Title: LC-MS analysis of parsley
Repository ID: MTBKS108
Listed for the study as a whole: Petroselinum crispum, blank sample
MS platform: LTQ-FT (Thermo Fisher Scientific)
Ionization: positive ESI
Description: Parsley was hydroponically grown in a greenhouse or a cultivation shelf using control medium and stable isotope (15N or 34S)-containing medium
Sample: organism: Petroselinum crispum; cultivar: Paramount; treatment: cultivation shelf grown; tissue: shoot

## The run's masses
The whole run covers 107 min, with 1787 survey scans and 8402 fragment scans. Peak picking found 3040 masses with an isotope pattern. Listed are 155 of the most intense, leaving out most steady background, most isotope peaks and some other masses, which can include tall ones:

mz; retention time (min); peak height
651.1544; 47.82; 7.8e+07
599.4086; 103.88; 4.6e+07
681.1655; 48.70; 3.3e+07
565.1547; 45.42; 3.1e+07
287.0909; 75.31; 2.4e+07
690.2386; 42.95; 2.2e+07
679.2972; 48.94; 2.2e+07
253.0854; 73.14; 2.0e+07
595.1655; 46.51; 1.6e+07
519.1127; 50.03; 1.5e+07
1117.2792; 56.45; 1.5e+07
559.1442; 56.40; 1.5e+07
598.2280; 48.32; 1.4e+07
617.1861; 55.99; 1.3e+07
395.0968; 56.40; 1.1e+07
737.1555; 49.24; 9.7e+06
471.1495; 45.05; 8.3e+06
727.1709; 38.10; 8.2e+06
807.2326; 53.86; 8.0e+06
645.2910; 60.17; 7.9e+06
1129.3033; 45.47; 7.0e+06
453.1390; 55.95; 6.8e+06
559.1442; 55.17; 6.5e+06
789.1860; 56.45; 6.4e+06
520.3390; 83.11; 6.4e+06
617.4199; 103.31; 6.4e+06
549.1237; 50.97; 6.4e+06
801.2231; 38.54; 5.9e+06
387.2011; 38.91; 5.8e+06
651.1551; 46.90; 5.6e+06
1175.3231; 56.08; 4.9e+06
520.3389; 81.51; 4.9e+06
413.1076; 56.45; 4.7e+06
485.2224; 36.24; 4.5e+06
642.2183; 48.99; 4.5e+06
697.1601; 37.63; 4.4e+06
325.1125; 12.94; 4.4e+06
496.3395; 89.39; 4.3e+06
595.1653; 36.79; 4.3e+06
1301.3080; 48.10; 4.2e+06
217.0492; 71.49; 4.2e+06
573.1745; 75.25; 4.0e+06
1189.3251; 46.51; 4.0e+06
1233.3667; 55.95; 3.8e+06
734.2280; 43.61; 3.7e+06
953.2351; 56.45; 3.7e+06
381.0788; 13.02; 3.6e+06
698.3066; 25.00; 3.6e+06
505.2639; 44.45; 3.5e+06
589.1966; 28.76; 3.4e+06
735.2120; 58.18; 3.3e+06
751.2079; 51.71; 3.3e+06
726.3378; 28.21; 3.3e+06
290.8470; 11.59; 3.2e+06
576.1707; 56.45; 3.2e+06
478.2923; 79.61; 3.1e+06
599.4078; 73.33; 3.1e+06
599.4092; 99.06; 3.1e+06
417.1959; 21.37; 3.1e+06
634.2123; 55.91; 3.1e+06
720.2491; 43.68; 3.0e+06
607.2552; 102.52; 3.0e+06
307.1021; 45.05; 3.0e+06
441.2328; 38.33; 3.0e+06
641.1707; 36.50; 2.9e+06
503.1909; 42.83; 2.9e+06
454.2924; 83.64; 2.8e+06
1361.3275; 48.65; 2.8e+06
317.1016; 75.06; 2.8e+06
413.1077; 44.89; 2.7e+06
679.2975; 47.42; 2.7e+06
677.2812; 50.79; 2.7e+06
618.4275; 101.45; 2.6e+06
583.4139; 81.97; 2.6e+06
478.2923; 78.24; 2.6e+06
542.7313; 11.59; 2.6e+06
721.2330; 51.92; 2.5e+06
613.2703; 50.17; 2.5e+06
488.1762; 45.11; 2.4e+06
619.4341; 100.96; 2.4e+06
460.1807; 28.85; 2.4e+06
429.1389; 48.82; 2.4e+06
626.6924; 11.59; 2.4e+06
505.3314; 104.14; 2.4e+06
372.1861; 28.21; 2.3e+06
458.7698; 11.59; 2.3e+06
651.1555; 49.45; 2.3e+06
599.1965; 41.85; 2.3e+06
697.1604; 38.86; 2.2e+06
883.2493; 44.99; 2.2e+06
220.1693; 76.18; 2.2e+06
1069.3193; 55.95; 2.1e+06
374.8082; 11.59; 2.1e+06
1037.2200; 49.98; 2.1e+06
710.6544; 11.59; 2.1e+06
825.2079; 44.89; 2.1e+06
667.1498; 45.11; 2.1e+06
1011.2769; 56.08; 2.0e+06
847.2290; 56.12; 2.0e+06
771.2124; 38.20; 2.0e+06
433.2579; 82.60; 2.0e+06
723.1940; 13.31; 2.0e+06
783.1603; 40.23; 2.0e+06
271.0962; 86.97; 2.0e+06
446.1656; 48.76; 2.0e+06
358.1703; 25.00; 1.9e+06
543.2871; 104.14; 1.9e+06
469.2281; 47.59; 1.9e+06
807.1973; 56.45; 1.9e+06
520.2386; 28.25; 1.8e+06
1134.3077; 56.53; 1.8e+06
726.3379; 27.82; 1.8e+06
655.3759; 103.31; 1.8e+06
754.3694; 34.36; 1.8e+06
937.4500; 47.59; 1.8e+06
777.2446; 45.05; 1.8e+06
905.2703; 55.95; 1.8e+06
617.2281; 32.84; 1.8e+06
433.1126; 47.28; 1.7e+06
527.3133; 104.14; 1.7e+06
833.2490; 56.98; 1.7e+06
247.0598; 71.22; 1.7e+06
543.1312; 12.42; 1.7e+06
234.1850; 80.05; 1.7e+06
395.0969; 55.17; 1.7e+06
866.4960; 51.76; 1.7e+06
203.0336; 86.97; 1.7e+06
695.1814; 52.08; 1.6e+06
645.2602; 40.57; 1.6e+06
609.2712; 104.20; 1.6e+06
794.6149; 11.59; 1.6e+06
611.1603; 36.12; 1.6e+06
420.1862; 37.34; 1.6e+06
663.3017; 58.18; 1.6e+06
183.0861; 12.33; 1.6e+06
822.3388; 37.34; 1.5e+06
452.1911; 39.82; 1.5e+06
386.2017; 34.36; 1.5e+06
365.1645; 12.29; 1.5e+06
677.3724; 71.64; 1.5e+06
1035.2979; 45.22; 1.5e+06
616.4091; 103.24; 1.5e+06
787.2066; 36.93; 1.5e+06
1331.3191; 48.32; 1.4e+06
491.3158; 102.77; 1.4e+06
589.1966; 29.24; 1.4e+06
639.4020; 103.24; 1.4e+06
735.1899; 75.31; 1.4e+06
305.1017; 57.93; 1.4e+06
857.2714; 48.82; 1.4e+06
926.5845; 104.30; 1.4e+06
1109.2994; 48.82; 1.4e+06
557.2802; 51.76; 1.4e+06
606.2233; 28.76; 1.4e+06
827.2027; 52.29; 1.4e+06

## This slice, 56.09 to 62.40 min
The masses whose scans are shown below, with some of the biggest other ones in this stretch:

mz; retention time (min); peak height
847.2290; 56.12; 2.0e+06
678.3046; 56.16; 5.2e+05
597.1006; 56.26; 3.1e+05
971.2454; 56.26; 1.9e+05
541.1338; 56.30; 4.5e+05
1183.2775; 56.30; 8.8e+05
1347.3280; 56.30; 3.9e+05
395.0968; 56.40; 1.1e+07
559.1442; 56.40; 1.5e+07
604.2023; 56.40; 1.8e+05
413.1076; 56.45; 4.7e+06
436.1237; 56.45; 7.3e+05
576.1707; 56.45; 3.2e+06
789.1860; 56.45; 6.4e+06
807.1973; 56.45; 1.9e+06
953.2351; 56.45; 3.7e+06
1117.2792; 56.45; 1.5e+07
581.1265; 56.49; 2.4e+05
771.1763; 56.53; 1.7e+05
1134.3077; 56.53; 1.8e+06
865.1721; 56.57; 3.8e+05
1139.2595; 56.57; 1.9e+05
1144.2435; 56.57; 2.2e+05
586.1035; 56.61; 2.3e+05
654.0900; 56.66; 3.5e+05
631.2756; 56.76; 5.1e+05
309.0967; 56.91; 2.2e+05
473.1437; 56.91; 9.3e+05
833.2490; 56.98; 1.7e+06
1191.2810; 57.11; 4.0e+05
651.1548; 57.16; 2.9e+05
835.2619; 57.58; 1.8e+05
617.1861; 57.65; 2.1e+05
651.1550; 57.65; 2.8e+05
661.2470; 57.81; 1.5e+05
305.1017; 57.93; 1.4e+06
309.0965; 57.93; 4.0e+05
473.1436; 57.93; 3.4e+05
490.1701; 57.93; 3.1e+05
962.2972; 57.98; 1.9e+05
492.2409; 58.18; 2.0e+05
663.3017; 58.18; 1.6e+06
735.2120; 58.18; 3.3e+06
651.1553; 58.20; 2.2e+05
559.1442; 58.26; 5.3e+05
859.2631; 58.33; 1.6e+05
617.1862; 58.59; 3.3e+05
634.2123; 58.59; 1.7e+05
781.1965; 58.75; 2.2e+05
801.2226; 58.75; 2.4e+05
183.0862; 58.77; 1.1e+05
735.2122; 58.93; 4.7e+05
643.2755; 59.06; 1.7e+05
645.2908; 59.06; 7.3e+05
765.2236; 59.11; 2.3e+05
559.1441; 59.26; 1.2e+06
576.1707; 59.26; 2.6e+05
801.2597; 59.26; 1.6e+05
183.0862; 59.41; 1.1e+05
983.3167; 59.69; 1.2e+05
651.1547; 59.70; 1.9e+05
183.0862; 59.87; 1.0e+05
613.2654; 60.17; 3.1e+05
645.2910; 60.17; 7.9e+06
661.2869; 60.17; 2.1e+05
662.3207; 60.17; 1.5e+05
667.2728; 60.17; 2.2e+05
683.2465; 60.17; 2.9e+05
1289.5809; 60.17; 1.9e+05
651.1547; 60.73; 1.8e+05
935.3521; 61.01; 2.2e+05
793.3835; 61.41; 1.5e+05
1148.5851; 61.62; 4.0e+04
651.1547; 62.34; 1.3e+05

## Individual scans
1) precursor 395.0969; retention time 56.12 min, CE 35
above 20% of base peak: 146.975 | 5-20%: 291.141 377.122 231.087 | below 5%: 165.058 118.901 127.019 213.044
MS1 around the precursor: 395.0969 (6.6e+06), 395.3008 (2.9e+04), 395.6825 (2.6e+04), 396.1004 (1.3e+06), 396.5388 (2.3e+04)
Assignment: Ranked ion formulas (unconfirmed): C13H24NaO10S+ 0.41. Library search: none.

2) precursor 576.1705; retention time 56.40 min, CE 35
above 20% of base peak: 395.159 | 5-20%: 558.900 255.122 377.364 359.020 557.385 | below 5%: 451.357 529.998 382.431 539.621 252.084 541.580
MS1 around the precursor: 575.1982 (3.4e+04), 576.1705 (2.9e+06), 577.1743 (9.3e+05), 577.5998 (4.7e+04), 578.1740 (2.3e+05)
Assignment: Ranked ion formulas (unconfirmed): C27H30NO13+ 0.52. If right, neutral C27H26O13, [M+NH4]+. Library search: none.

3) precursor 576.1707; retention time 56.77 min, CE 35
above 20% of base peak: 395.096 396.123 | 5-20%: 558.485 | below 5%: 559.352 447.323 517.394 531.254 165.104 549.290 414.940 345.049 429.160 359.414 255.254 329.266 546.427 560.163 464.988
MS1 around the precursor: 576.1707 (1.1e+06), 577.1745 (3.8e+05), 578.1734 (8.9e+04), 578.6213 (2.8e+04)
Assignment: Best ion formula, uncertain: C27H30NO13+. Confidence 0.54.
Assigned peaks:
- m/z 395.096 C18H19O10+ (loss of C9H11NO3)
- m/z 396.123 C25H18NO4+

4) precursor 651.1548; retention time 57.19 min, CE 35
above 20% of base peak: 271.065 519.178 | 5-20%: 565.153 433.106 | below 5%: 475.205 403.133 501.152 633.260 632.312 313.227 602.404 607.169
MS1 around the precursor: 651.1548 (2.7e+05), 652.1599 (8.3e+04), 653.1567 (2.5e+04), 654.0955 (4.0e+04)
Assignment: Best ion formula, uncertain: C29H31O17+.

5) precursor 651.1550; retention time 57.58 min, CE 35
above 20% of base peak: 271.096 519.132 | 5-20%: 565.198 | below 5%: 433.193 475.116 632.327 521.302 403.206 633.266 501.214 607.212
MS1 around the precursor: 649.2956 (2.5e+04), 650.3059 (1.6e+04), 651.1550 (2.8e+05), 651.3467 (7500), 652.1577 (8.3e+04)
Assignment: The ion is C29H31O17+. A better scan would help confirm this. Confidence 0.98.
Assigned peaks:
- m/z 271.096 C16H15O4+

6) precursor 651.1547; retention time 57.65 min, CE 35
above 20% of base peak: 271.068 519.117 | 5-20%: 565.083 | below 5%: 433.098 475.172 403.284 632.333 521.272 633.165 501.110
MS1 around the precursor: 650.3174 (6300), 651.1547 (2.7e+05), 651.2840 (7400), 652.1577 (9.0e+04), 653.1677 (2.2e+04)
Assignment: The ion is C29H31O17+. A better scan would help confirm this.

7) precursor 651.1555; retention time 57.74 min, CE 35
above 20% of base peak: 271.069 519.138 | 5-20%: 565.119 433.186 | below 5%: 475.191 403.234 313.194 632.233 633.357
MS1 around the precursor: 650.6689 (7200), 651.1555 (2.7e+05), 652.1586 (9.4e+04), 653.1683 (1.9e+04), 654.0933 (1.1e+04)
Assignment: The ion is C29H31O17+. A better scan would help confirm this. Much of the strong signal is not assigned to this ion.

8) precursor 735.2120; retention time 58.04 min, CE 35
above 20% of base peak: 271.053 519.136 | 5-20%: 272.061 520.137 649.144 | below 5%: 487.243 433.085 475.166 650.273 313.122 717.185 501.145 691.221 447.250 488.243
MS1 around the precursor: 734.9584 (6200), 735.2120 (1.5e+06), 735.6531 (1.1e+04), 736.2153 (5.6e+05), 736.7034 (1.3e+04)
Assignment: Ranked ion formulas (unconfirmed): C28H40N4O17P+ 0.09. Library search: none.

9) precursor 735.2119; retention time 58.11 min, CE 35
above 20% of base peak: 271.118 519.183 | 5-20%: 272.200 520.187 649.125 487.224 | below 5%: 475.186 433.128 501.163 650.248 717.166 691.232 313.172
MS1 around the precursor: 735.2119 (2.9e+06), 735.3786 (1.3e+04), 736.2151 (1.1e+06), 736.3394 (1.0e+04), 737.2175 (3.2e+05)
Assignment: Ranked ion formulas (unconfirmed): C28H40N4O17P+ 0.19. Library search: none.

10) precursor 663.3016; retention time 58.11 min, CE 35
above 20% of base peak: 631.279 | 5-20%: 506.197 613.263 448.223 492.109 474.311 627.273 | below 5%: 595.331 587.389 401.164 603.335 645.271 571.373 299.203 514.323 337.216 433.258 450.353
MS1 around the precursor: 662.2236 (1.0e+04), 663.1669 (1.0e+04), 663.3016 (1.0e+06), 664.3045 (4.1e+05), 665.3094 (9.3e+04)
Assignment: No confident formula. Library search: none.

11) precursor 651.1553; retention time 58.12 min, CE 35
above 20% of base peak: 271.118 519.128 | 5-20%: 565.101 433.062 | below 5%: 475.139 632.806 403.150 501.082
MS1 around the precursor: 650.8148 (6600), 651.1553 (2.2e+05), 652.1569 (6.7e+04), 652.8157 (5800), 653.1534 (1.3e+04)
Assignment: The ion is C29H31O17+. A better scan would help confirm this. Confidence 0.98.
Assigned peaks:
- m/z 271.118 C13H19O6+
- m/z 433.062 C16H17O14+
- m/z 519.128 C28H23O10+

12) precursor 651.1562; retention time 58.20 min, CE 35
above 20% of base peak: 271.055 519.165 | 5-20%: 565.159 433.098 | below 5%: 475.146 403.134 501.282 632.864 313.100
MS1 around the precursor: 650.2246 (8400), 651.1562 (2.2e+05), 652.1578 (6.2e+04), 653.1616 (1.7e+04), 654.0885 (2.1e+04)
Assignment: The ion is C29H31O17+. A better scan would help confirm this. Confidence 0.98.
Assigned peaks:
- m/z 433.098 C17H21O13+

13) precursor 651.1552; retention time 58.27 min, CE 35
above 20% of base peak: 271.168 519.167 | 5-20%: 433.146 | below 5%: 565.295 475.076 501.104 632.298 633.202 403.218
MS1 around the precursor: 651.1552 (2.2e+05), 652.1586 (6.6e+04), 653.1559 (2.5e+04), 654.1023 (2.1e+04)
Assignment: The ion is C29H31O17+. A better scan would help confirm this.

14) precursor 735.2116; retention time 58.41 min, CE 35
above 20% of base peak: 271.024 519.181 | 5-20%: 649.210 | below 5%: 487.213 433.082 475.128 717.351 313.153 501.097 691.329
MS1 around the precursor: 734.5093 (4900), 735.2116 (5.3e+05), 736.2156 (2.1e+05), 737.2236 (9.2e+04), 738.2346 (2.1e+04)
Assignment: Ranked ion formulas (unconfirmed): C28H40N4O17P+ 0.16. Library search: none.

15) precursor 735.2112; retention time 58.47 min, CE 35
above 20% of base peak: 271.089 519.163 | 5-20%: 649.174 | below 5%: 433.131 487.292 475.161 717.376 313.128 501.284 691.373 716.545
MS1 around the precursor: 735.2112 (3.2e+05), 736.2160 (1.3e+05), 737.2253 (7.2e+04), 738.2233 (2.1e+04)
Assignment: Ranked ion formulas (unconfirmed): C28H40N4O17P+ 0.11. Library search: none.

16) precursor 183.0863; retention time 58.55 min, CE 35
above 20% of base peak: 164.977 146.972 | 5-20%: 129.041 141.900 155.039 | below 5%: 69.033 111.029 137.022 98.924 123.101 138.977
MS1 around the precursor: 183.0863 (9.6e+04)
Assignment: Best ion formula, uncertain: C6H15O6+. Much of the strong signal is not assigned to this ion.

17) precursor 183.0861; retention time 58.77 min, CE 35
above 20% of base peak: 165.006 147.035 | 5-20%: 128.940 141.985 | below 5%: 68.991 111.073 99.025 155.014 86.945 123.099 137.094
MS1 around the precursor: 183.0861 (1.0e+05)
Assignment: Best ion formula, uncertain: C6H15O6+. A better scan would help confirm this. Much of the strong signal is not assigned to this ion.

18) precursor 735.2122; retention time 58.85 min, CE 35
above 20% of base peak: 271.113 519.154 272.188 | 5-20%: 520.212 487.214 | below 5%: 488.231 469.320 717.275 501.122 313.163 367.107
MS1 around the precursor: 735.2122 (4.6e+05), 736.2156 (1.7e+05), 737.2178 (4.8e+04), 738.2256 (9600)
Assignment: Ranked ion formulas (unconfirmed): C28H40N4O17P+ 0.08. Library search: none.

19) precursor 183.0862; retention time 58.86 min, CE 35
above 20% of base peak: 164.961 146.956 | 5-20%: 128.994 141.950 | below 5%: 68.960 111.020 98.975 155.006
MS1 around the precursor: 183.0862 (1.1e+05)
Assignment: Best ion formula, uncertain: C6H15O6+. A better scan would help confirm this. Much of the strong signal is not assigned to this ion.

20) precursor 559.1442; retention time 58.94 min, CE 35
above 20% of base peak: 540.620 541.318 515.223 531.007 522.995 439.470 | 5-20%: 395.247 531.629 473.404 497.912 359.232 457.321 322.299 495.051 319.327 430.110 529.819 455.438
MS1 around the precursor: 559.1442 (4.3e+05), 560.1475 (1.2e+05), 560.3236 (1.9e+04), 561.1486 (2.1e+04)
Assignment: Best ion formula, uncertain: C27H27O13+. Much of the strong signal is not assigned to this ion.

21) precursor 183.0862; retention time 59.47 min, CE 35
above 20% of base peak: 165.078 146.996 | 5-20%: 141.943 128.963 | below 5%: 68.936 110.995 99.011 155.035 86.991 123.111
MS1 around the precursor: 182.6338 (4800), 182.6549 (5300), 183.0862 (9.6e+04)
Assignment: Best ion formula, uncertain: C6H15O6+.

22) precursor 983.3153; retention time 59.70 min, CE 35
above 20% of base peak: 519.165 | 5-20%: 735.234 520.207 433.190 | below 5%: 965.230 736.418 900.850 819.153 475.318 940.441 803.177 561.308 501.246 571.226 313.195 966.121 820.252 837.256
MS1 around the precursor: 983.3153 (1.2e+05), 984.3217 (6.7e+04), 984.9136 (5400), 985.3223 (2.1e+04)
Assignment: Best ion formula, uncertain: C46H56NaO22+. Confidence 0.55.
Assigned peaks:
- m/z 519.165 C29H27O9+

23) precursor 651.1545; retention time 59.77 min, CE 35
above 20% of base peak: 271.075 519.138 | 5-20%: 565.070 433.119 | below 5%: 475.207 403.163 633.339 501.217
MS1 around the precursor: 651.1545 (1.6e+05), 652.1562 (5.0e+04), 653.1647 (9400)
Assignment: Ranked ion formulas (unconfirmed): C21H37N2O17P2+ 0.13. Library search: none.

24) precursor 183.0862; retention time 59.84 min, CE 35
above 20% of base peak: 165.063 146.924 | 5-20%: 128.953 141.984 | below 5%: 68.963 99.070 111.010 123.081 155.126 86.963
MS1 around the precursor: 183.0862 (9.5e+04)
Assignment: Best ion formula, uncertain: C6H15O6+. Much of the strong signal is not assigned to this ion.

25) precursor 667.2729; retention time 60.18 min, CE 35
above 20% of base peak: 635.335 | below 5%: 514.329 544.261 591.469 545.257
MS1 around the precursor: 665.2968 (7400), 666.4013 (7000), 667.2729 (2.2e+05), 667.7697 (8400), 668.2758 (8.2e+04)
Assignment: Best ion formula, uncertain: C34H44NaO12+. Much of the strong signal is not assigned to this ion.

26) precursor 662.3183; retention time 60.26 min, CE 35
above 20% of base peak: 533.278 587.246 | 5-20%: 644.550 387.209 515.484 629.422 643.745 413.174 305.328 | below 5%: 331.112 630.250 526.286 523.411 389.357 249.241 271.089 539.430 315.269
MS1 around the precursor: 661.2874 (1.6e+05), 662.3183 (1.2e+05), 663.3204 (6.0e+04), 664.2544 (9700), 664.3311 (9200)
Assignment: Losses from the precursor: C5H7NO3 to 533.278. Ranked ion formulas (unconfirmed): C34H48NO12+ 0.17. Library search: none.

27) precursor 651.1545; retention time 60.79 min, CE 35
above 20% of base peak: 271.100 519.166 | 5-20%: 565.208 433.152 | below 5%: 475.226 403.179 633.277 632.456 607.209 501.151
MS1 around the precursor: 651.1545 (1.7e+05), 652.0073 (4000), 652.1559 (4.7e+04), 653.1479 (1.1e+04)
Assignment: Ranked ion formulas (unconfirmed): C21H37N2O17P2+ 0.13. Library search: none.

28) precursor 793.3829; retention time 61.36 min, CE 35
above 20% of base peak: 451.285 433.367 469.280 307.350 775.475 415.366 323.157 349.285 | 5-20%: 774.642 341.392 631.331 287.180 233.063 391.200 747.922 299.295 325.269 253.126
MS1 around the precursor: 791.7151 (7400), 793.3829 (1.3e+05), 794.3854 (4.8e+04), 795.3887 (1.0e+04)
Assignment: Losses from the precursor: C6H10O5 to 631.331, C12H20O10 to 469.280. No confident formula. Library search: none.

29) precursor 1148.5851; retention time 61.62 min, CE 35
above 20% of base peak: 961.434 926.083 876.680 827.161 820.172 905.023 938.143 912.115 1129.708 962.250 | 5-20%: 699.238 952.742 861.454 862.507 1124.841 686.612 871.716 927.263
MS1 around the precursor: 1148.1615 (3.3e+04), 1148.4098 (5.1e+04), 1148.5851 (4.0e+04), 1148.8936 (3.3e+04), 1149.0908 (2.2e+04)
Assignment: Best ion formula, uncertain: C55H90NO24+. Much of the strong signal is not assigned to this ion. The spectrum may be mixed.

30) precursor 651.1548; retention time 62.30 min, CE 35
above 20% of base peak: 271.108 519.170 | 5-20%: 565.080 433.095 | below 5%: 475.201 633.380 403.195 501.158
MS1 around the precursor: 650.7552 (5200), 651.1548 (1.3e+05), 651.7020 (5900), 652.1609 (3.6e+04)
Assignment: The ion is C29H31O17+. A better scan would help confirm this. Much of the strong signal is not assigned to this ion.

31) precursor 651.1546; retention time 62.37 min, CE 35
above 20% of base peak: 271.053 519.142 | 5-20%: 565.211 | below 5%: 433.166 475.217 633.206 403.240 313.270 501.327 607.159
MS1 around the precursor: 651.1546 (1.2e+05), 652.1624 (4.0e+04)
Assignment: The ion is C29H31O17+. A better scan would help confirm this. Confidence 0.98.

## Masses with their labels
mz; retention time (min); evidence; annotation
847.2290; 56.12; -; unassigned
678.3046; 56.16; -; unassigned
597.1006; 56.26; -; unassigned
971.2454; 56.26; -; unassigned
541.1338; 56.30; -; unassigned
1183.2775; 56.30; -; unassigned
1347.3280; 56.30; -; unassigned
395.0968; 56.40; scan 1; unassigned
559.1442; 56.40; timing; probably [M+H]+ of the molecule that gives 576.1707 (tentatively C27H26O13)
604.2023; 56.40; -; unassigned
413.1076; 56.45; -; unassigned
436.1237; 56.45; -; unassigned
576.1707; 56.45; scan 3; tentatively C27H30NO13+, which with 559.1442, 581.1265 and 1134.3077 fits [M+NH4]+ of C27H26O13
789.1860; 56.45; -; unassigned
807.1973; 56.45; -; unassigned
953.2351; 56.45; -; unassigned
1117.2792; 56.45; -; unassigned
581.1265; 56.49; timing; probably [M+Na]+ of the molecule that gives 576.1707 (tentatively C27H26O13)
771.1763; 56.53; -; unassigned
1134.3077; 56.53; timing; probably [2M+NH4]+ of the molecule that gives 576.1707 (tentatively C27H26O13)
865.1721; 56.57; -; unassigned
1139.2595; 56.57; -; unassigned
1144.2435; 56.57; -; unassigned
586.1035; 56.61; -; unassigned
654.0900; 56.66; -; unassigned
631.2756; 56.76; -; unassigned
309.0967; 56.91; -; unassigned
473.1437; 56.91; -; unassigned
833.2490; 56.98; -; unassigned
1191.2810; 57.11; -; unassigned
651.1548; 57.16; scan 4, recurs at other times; tentatively C29H31O17+ (perhaps background, or a peak's tail)
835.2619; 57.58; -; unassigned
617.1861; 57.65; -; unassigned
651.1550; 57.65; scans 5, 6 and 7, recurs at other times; probably C29H31O17+ (perhaps background, or a peak's tail)
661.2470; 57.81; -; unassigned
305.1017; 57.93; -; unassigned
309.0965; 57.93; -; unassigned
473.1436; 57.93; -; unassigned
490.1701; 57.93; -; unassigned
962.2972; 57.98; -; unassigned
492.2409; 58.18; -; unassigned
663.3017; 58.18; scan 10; unassigned
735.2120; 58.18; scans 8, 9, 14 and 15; unassigned
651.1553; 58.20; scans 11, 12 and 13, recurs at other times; probably C29H31O17+ (perhaps background, or a peak's tail)
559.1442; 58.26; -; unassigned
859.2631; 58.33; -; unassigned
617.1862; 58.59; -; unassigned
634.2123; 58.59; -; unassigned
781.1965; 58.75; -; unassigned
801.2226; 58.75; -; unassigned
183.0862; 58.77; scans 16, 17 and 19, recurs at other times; tentatively C6H15O6+ (the spectrum may be mixed) (perhaps background, or a peak's tail)
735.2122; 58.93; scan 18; unassigned
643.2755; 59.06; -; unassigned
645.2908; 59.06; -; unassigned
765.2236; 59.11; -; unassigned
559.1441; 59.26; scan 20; tentatively C27H27O13+ (the spectrum may be mixed)
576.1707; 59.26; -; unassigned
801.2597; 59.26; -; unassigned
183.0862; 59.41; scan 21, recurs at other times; tentatively C6H15O6+ (perhaps background, or a peak's tail)
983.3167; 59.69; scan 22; tentatively C46H56NaO22+
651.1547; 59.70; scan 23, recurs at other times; unassigned (perhaps background, or a peak's tail)
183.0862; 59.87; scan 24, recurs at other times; tentatively C6H15O6+ (the spectrum may be mixed) (perhaps background, or a peak's tail)
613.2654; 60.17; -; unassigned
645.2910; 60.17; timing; probably [M+H]+ of the molecule that gives 667.2728 (tentatively C34H44O12)
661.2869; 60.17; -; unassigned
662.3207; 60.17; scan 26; unassigned
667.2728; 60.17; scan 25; tentatively C34H44NaO12+ (the spectrum may be mixed), which with 645.2910 and 683.2465 fits [M+Na]+ of C34H44O12
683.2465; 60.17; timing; probably [M+K]+ of the molecule that gives 667.2728 (tentatively C34H44O12)
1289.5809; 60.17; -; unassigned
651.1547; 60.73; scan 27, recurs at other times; unassigned (perhaps background, or a peak's tail)
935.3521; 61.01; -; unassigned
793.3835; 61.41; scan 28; unassigned
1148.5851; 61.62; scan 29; tentatively C55H90NO24+ (the spectrum may be mixed)
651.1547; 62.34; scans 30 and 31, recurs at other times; probably C29H31O17+ (the spectrum may be mixed) (perhaps background, or a peak's tail)

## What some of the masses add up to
- At 56.45 min, 4 masses probably come from one molecule, C27H26O13: 576.1707 [M+NH4]+, 559.1442 [M+H]+, 581.1265 [M+Na]+ and 1134.3077 [2M+NH4]+.
- At 60.17 min, 3 masses probably come from one molecule, C34H44O12: 667.2728 [M+Na]+, 645.2910 [M+H]+ and 683.2465 [M+K]+.